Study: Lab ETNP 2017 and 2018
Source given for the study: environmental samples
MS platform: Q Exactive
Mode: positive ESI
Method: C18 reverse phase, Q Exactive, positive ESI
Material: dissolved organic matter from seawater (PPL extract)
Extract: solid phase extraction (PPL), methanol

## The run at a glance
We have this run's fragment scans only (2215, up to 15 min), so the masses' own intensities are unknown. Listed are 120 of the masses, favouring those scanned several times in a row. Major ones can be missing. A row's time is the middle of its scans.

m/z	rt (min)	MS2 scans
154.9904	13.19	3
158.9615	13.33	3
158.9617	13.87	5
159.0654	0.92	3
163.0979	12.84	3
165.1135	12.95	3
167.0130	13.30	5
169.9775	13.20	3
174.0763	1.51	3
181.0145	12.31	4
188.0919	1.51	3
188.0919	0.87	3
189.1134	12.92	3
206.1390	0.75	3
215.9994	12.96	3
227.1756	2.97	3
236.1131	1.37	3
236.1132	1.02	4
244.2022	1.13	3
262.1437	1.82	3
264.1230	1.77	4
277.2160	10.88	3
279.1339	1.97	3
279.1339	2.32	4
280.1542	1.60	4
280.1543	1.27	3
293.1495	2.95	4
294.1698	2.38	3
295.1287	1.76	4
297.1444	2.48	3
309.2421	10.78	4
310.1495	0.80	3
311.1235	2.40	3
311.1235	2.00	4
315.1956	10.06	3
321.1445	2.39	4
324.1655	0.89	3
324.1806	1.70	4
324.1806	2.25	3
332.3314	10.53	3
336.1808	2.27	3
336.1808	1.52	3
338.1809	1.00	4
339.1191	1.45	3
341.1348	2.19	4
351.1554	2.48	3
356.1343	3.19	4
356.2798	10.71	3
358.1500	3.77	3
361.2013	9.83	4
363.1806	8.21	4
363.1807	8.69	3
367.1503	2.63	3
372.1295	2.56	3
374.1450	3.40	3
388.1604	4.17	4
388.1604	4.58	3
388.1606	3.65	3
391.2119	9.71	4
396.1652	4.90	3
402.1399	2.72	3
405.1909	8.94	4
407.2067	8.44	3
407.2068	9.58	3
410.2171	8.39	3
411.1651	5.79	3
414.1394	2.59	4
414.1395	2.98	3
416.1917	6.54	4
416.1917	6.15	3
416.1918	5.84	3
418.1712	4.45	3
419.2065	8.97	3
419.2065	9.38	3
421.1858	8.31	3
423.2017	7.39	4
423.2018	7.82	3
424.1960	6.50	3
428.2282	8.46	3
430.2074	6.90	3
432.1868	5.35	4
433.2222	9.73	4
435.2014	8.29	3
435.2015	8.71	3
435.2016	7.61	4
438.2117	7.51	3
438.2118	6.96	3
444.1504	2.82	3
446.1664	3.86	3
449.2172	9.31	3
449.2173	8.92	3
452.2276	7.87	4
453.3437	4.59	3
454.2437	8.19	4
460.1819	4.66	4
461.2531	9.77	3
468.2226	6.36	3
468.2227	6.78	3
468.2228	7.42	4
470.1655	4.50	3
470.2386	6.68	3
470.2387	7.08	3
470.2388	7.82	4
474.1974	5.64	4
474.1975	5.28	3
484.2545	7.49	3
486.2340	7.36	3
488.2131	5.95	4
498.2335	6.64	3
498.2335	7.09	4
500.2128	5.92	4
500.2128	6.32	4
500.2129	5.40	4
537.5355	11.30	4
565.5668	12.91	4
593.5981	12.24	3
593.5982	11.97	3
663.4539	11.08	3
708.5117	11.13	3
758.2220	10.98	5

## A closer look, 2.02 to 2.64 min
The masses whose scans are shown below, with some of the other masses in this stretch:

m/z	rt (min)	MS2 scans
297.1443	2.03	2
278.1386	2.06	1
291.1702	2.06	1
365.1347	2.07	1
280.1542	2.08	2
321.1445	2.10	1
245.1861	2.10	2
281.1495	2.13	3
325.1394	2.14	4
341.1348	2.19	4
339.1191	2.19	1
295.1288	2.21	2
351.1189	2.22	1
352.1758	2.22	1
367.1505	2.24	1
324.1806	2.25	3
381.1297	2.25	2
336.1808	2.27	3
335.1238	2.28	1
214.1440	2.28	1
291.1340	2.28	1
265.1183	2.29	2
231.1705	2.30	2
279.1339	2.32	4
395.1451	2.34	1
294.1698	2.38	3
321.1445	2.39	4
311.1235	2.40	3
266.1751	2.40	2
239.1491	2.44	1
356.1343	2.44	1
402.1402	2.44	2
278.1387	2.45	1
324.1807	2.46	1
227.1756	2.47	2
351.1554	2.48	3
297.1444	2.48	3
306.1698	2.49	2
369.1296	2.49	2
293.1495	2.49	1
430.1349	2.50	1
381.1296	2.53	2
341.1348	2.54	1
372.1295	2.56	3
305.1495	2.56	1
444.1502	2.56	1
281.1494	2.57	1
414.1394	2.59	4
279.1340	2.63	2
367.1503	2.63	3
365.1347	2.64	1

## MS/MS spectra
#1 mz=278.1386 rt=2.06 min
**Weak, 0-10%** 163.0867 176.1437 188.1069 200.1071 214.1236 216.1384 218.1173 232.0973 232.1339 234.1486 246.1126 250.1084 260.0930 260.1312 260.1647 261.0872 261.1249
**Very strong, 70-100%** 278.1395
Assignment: C15H20NO4+; most likely C15H19NO4 as [M+H]+. No structure assigned.
Assigned peaks: m/z 176.1437 C12H18N+ | m/z 188.1069 C12H14NO+ (C3H6O3 lost) | m/z 200.1071 C13H14NO+ (C2H6O3 lost) | m/z 214.1236 C14H16NO+ (CH2O2 + H2O lost) | m/z 216.1384 C14H18NO+ (CH2O3 lost) | m/z 218.1173 C13H16NO2+ (C2H4O2 lost) | m/z 232.0973 C13H14NO3+ (C2H6O lost) | m/z 232.1339 C14H18NO2+ (CH2O2 lost) | m/z 234.1486 C14H20NO2+ (CO2 lost) | m/z 246.1126 C14H16NO3+ (CH4O lost) | m/z 250.1084 C13H16NO4+ (C2H4 lost) | m/z 278.1395 precursor

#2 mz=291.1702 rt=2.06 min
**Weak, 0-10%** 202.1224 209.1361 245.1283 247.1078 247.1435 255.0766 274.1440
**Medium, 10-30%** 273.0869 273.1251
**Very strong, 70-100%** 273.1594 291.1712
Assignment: [M+H]+ of C16H22N2O3; a weak lead is Procaterol, CCC(NC(C)C)C(O)c1ccc(O)c2nc(O)ccc12 or something close to it.
Assigned peaks: m/z 245.1283 C14H17N2O2+ (C2H6O lost) | m/z 247.1078 C13H15N2O3+ (C3H8 lost) | m/z 247.1435 C14H19N2O2+ (C2H4O lost) | m/z 273.1594 C16H21N2O2+ (H2O lost) | m/z 291.1712 precursor
Structure candidates for C16H22N2O3 [M+H]+, most likely first: Procaterol, CCC(NC(C)C)C(O)c1ccc(O)c2nc(O)ccc12 (38%) | CC1CC23NC4CCN2C(=O)CCC32C(CC(=O)C42)C1O (in silico) (3%) | not listed (59%)

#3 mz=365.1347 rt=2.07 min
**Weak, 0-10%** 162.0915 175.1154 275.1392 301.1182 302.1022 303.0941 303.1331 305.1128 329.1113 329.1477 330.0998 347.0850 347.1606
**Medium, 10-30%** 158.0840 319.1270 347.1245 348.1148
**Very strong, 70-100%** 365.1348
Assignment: Best ion formula, uncertain: C17H21N2O7+.
Assigned peaks: m/z 158.0840 C10H10N2+• | m/z 162.0915 C10H12NO+ | m/z 275.1392 C15H19N2O3+ (C2H2O4 lost) | m/z 301.1182 C16H17N2O4+ (CH2O2 + H2O lost) | m/z 302.1022 C16H16NO5+ (CH5NO2 lost) | m/z 303.1331 C16H19N2O4+ (CH2O3 lost) | m/z 305.1128 C15H17N2O5+ (C2H4O2 lost) | m/z 347.1245 C17H19N2O6+ (H2O lost) | m/z 365.1348 precursor

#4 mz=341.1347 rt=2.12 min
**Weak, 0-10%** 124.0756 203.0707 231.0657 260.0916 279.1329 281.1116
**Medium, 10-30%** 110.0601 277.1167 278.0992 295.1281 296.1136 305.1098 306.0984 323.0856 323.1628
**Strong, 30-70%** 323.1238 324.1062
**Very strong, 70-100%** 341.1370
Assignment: Losses from the precursor: H2O to 323.1238, H2O + NH3 to 306.0984, CH3NO to 296.1136, CH2O2 to 295.1281. Fragments with one fitting formula: 124.0756 C7H10NO+, 110.0601 C6H8NO+. No formula scored well. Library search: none.

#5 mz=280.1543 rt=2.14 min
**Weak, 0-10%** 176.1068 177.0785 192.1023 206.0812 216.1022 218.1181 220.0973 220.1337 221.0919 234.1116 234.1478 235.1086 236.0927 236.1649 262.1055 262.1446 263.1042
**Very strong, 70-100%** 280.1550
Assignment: Best ion formula, uncertain: C15H22NO4+.
Assigned peaks: m/z 176.1068 C11H14NO+ | m/z 177.0785 C10H11NO2+• | m/z 192.1023 C11H14NO2+ (C4H8O2 lost) | m/z 206.0812 C11H12NO3+ (C4H10O lost) | m/z 216.1022 C13H14NO2+ | m/z 218.1181 C13H16NO2+ (C2H6O2 lost) | m/z 220.0973 C12H14NO3+ (C3H8O lost) | m/z 220.1337 C13H18NO2+ (C2H4O2 lost) | m/z 234.1116 C13H16NO3+ (C2H6O lost) | m/z 236.0927 C12H14NO4+ (C3H8 lost) | m/z 236.1649 C14H22NO2+ (CO2 lost) | m/z 262.1446 C15H20NO3+ (H2O lost) | m/z 280.1550 precursor

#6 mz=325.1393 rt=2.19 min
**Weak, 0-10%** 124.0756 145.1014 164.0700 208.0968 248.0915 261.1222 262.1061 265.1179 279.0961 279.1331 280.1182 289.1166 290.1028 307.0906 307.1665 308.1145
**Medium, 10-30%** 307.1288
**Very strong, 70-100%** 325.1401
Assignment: C15H21N2O6+; most likely C15H20N2O6 as [M+H]+. No structure assigned.
Assigned peaks: m/z 124.0756 C7H10NO+ | m/z 145.1014 C11H13+ | m/z 164.0700 C9H10NO2+ | m/z 208.0968 C11H14NO3+ | m/z 248.0915 C13H14NO4+ (C2H7NO2 lost) | m/z 265.1179 C13H17N2O4+ (C2H4O2 lost) | m/z 279.1331 C14H19N2O4+ (CH2O2 lost) | m/z 280.1182 C14H18NO5+ (CH3NO lost) | m/z 290.1028 C15H16NO5+ (H2O + NH3 lost) | m/z 307.1288 C15H19N2O5+ (H2O lost) | m/z 325.1401 precursor

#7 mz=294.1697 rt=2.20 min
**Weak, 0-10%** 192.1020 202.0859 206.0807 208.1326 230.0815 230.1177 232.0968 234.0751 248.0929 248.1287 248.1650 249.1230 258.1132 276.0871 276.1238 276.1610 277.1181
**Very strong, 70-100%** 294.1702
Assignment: Best ion formula, uncertain: C16H24NO4+.

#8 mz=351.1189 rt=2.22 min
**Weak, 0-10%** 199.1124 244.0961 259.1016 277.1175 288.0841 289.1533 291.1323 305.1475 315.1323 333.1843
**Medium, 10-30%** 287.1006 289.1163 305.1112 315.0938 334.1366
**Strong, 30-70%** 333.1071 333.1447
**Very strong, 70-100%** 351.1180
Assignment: Best ion formula, uncertain: C16H19N2O7+. This ion alone may not settle the call.

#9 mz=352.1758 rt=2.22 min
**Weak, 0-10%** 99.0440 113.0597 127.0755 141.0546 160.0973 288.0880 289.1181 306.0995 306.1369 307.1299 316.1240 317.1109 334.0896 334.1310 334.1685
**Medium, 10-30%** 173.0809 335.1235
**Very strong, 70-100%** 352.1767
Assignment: Best ion formula, uncertain: C18H26NO6+. This spectrum alone may not be enough to confirm it.

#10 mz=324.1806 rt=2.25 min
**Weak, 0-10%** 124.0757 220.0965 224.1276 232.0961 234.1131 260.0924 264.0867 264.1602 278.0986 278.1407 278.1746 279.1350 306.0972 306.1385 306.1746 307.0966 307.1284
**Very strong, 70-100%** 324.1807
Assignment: Best ion formula, uncertain: C17H26NO5+. This scan alone may not settle the call.

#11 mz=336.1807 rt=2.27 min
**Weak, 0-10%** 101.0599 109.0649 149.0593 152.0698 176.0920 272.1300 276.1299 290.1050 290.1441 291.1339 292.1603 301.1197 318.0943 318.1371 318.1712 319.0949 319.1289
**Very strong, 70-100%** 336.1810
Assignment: Best ion formula, uncertain: C18H26NO5+. This spectrum alone may not be enough to confirm it.

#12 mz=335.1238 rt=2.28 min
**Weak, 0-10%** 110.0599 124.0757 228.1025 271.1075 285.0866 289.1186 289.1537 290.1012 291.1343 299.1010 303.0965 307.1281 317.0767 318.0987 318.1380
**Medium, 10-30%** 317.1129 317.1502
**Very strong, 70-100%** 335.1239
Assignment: Best ion formula, uncertain: C16H19N2O6+. This ion alone may not settle the call.
Assigned peaks: m/z 110.0599 C6H8NO+ | m/z 124.0757 C7H10NO+ | m/z 228.1025 C14H14NO2+ | m/z 271.1075 C15H15N2O3+ (CH2O2 + H2O lost) | m/z 285.0866 C15H13N2O4+ | m/z 289.1186 C15H17N2O4+ (CH2O2 lost) | m/z 290.1012 C15H16NO5+ (CH3NO lost) | m/z 291.1343 C15H19N2O4+ (CO2 lost) | m/z 303.0965 C15H15N2O5+ (CH4O lost) | m/z 307.1281 C15H19N2O5+ (CO lost) | m/z 317.1129 C16H17N2O5+ (H2O lost) | m/z 318.0987 C16H16NO6+ (NH3 lost) | m/z 335.1239 precursor

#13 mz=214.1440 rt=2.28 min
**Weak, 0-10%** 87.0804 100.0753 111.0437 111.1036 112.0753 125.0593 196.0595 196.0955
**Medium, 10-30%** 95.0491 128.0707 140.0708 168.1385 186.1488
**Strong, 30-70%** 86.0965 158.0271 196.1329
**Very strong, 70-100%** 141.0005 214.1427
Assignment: The ion is C11H20NO3+.
Assigned peaks: m/z 86.0965 C5H12N+ | m/z 95.0491 C6H7O+ | m/z 100.0753 C5H10NO+ | m/z 111.0437 C6H7O2+ | m/z 125.0593 C7H9O2+ (C4H11NO lost) | m/z 128.0707 C6H10NO2+ (C5H10O lost) | m/z 140.0708 C7H10NO2+ (C4H10O lost) | m/z 168.1385 C10H18NO+ (CH2O2 lost) | m/z 186.1488 C10H20NO2+ (CO lost) | m/z 196.1329 C11H18NO2+ (H2O lost) | m/z 214.1427 precursor
Structure candidates for C11H21NO4 [M+H-H2O]+, most likely first: 6-(5-hydroxypentylamino)-6-oxohexanoic acid, O=C(O)CCCCC(=O)NCCCCCO (14%) | not listed (86%)

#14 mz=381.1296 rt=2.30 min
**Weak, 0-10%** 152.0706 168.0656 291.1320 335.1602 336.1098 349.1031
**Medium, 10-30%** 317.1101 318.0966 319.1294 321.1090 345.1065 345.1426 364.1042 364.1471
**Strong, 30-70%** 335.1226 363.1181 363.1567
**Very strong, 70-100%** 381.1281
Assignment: Best ion formula, uncertain: C17H21N2O8+. This scan alone may not settle the call.
Assigned peaks: m/z 152.0706 C8H10NO2+ | m/z 168.0656 C8H10NO3+ | m/z 317.1101 C13H19NO8+• | m/z 318.0966 C16H16NO6+ (CH5NO2 lost) | m/z 319.1294 C16H19N2O5+ (CH2O3 lost) | m/z 321.1090 C15H17N2O6+ (C2H4O2 lost) | m/z 335.1226 C16H19N2O6+ (CH2O2 lost) | m/z 349.1031 C16H17N2O7+ (CH4O lost) | m/z 363.1181 C17H19N2O7+ (H2O lost) | m/z 364.1042 C17H18NO8+ (NH3 lost) | m/z 381.1281 precursor

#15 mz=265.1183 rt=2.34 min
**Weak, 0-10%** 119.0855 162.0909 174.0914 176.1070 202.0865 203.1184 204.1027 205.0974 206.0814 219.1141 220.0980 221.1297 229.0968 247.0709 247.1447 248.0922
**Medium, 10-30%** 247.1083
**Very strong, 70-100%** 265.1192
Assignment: The ion is C13H17N2O4+. Possibly formed in the source.
Assigned peaks: m/z 119.0855 C9H11+ | m/z 162.0909 C10H12NO+ | m/z 174.0914 C11H12NO+ (C2H5NO3 lost) | m/z 176.1070 C11H14NO+ (C2H3NO3 lost) | m/z 202.0865 C12H12NO2+ (CH5NO2 lost) | m/z 203.1184 C12H15N2O+ (CH2O3 lost) | m/z 204.1027 C12H14NO2+ (CH3NO2 lost) | m/z 205.0974 C11H13N2O2+ (C2H4O2 lost) | m/z 206.0814 C11H12NO3+ (C2H5NO lost) | m/z 229.0968 C13H13N2O2+ (2 H2O lost) | m/z 247.1083 C13H15N2O3+ (H2O lost) | m/z 248.0922 C13H14NO4+ (NH3 lost) | m/z 265.1192 precursor

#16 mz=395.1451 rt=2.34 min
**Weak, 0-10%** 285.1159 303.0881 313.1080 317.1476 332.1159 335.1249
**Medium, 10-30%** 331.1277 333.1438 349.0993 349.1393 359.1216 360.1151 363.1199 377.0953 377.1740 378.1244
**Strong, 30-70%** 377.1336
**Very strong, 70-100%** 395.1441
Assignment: Best ion formula, uncertain: C18H23N2O8+.

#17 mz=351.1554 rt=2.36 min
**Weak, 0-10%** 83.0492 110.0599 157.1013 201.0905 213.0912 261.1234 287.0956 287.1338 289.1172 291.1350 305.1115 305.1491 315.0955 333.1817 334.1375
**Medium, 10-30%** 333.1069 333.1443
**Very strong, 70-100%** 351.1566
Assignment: Best ion formula, uncertain: C17H23N2O6+. This scan alone may not settle the call.

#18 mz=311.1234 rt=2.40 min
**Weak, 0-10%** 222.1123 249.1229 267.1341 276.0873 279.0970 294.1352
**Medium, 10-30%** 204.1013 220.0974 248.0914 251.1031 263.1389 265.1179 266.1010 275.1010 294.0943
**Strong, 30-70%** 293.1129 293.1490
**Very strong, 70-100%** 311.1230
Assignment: The ion is C14H19N2O6+. Likely class: Carboxylic acids and derivatives.
Assigned peaks: m/z 204.1013 C12H14NO2+ | m/z 220.0974 C12H14NO3+ (C2H5NO3 lost) | m/z 222.1123 C12H16NO3+ (C2H3NO3 lost) | m/z 248.0914 C13H14NO4+ (CH5NO2 lost) | m/z 249.1229 C13H17N2O3+ (CH2O3 lost) | m/z 251.1031 C12H15N2O4+ (C2H4O2 lost) | m/z 265.1179 C13H17N2O4+ (CH2O2 lost) | m/z 267.1341 C13H19N2O4+ (CO2 lost) | m/z 276.0873 C14H14NO5+ (H2O + NH3 lost) | m/z 279.0970 C13H15N2O5+ (CH4O lost) | m/z 293.1129 C14H17N2O5+ (H2O lost) | m/z 311.1230 precursor

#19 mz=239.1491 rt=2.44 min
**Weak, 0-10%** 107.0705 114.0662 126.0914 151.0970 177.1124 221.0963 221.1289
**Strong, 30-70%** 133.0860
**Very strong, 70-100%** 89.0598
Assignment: [M+H]+ of C10H22O6, probably pentaethylene glycol, OCCOCCOCCOCCOCCO. Likely class: Organooxygen compounds.
Assigned peaks: m/z 89.0598 C4H9O2+ (*CCOCCO) | m/z 133.0860 C6H13O3+ (*CCOCCOCCO) | m/z 177.1124 C8H17O4+ (*CCOCCOCCOCCO)
Structure candidates for C10H22O6 [M+H]+, most likely first: pentaethylene glycol, OCCOCCOCCOCCOCCO (83%) | not listed (17%)

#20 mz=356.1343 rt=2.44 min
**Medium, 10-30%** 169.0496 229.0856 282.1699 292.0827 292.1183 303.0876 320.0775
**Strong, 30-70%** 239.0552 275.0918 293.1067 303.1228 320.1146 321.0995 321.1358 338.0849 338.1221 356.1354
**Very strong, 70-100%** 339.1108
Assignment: The ion is C16H22NO8+.
Assigned peaks: m/z 169.0496 C8H9O4+ | m/z 229.0856 C14H13O3+ | m/z 239.0552 C11H11O6+ | m/z 275.0918 C15H15O5+ | m/z 292.0827 C14H14NO6+ | m/z 292.1183 C15H18NO5+ (CH2O2 + H2O lost) | m/z 303.0876 C16H15O6+ (2 H2O + NH3 lost) | m/z 338.1221 C16H20NO7+ (H2O lost) | m/z 356.1354 precursor

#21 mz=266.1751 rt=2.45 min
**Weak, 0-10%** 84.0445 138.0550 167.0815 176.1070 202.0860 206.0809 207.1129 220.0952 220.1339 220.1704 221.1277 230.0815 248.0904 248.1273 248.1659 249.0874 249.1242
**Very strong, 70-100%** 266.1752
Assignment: The ion is C15H24NO3+.

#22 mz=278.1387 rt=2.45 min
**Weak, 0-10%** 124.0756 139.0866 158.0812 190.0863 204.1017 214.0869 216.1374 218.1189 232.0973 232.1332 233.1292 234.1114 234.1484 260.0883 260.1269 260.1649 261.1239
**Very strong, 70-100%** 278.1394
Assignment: C15H20NO4+; most likely C15H19NO4 as [M+H]+. No structure assigned.

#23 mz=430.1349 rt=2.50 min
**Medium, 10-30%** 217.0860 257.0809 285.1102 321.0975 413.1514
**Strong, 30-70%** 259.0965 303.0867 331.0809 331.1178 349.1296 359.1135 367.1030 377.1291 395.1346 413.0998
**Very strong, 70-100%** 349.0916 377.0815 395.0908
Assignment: C18H24NO11+; most likely C18H20O11 as [M+NH4]+. No structure assigned.

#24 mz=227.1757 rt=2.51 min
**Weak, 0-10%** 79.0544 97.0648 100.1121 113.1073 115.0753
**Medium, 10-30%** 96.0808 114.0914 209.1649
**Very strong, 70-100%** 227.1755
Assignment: The ion is C12H23N2O2+.
Assigned peaks: m/z 79.0544 C6H7+ | m/z 96.0808 C6H10N+ | m/z 100.1121 C6H14N+ | m/z 113.1073 C6H13N2+ | m/z 114.0914 C6H12NO+ | m/z 115.0753 C6H11O2+ | m/z 209.1649 C12H21N2O+ (H2O lost) | m/z 227.1755 precursor

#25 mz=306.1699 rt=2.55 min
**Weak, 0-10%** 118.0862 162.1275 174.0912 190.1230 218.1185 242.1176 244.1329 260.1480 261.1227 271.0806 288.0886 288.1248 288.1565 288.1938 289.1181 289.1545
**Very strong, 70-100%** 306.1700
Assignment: The ion is C17H24NO4+. This scan alone may not settle the call.

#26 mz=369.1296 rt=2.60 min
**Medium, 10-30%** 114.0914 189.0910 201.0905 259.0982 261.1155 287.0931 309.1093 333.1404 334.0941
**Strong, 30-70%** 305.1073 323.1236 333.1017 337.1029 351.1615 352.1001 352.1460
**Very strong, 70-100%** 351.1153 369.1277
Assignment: Losses from the precursor: CH4O to 337.1029, CH2O2 to 323.1236, C2H4O2 to 309.1093. Fragments with one fitting formula: 114.0914 C6H12NO+. No formula scored well. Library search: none.

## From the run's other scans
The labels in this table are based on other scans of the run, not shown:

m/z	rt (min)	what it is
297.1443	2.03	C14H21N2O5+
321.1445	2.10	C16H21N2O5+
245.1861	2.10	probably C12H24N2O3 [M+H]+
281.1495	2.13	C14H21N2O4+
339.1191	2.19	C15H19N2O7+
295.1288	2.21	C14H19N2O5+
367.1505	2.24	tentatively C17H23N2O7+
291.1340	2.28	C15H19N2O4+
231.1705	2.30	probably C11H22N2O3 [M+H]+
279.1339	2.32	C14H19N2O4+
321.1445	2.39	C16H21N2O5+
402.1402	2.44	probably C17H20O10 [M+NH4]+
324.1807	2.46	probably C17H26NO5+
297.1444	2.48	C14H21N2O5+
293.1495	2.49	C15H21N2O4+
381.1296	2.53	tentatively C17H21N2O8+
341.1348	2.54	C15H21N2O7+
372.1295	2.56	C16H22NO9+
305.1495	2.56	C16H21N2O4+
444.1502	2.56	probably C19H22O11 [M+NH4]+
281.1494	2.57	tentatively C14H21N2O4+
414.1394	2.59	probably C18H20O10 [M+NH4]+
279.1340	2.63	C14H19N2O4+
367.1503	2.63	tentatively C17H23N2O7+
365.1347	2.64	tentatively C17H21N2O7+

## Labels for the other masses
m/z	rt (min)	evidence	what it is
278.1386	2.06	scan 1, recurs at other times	probably C15H19NO4 [M+H]+ (perhaps background, or a peak's tail)
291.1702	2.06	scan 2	tentatively Procaterol or an isomer, C16H22N2O3 [M+H]+
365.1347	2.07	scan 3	tentatively C17H21N2O7+
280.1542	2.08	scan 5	tentatively C15H22NO4+
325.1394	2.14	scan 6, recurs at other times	probably C15H20N2O6 [M+H]+ (perhaps background, or a peak's tail)
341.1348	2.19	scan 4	unknown
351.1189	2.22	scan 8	tentatively C16H19N2O7+
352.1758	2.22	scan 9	tentatively C18H26NO6+
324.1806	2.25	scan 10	tentatively C17H26NO5+
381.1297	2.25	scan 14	tentatively C17H21N2O8+
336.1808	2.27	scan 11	tentatively C18H26NO5+
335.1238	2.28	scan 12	tentatively C16H19N2O6+
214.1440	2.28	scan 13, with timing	probably [M+H-NH3]+ of the molecule that gives 231.1705 (C11H22N2O3)
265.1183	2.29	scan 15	C13H17N2O4+
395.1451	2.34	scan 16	tentatively C18H23N2O8+
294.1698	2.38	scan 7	tentatively C16H24NO4+
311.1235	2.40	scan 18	C14H19N2O6+
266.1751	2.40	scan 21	probably C15H24NO3+
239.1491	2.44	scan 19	likely pentaethylene glycol, C10H22O6 [M+H]+, usually a lab contaminant
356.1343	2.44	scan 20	C16H22NO8+
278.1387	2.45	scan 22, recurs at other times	probably C15H19NO4 [M+H]+ (perhaps background, or a peak's tail)
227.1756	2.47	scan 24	C12H23N2O2+
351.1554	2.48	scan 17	tentatively C17H23N2O6+
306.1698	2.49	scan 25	probably C17H24NO4+
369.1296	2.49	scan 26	unknown
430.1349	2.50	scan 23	probably C18H20O11 [M+NH4]+

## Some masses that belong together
- At 2.30 min, 2 masses probably come from one molecule, C11H22N2O3: 231.1705 [M+H]+ and 214.1440 [M+H-NH3]+.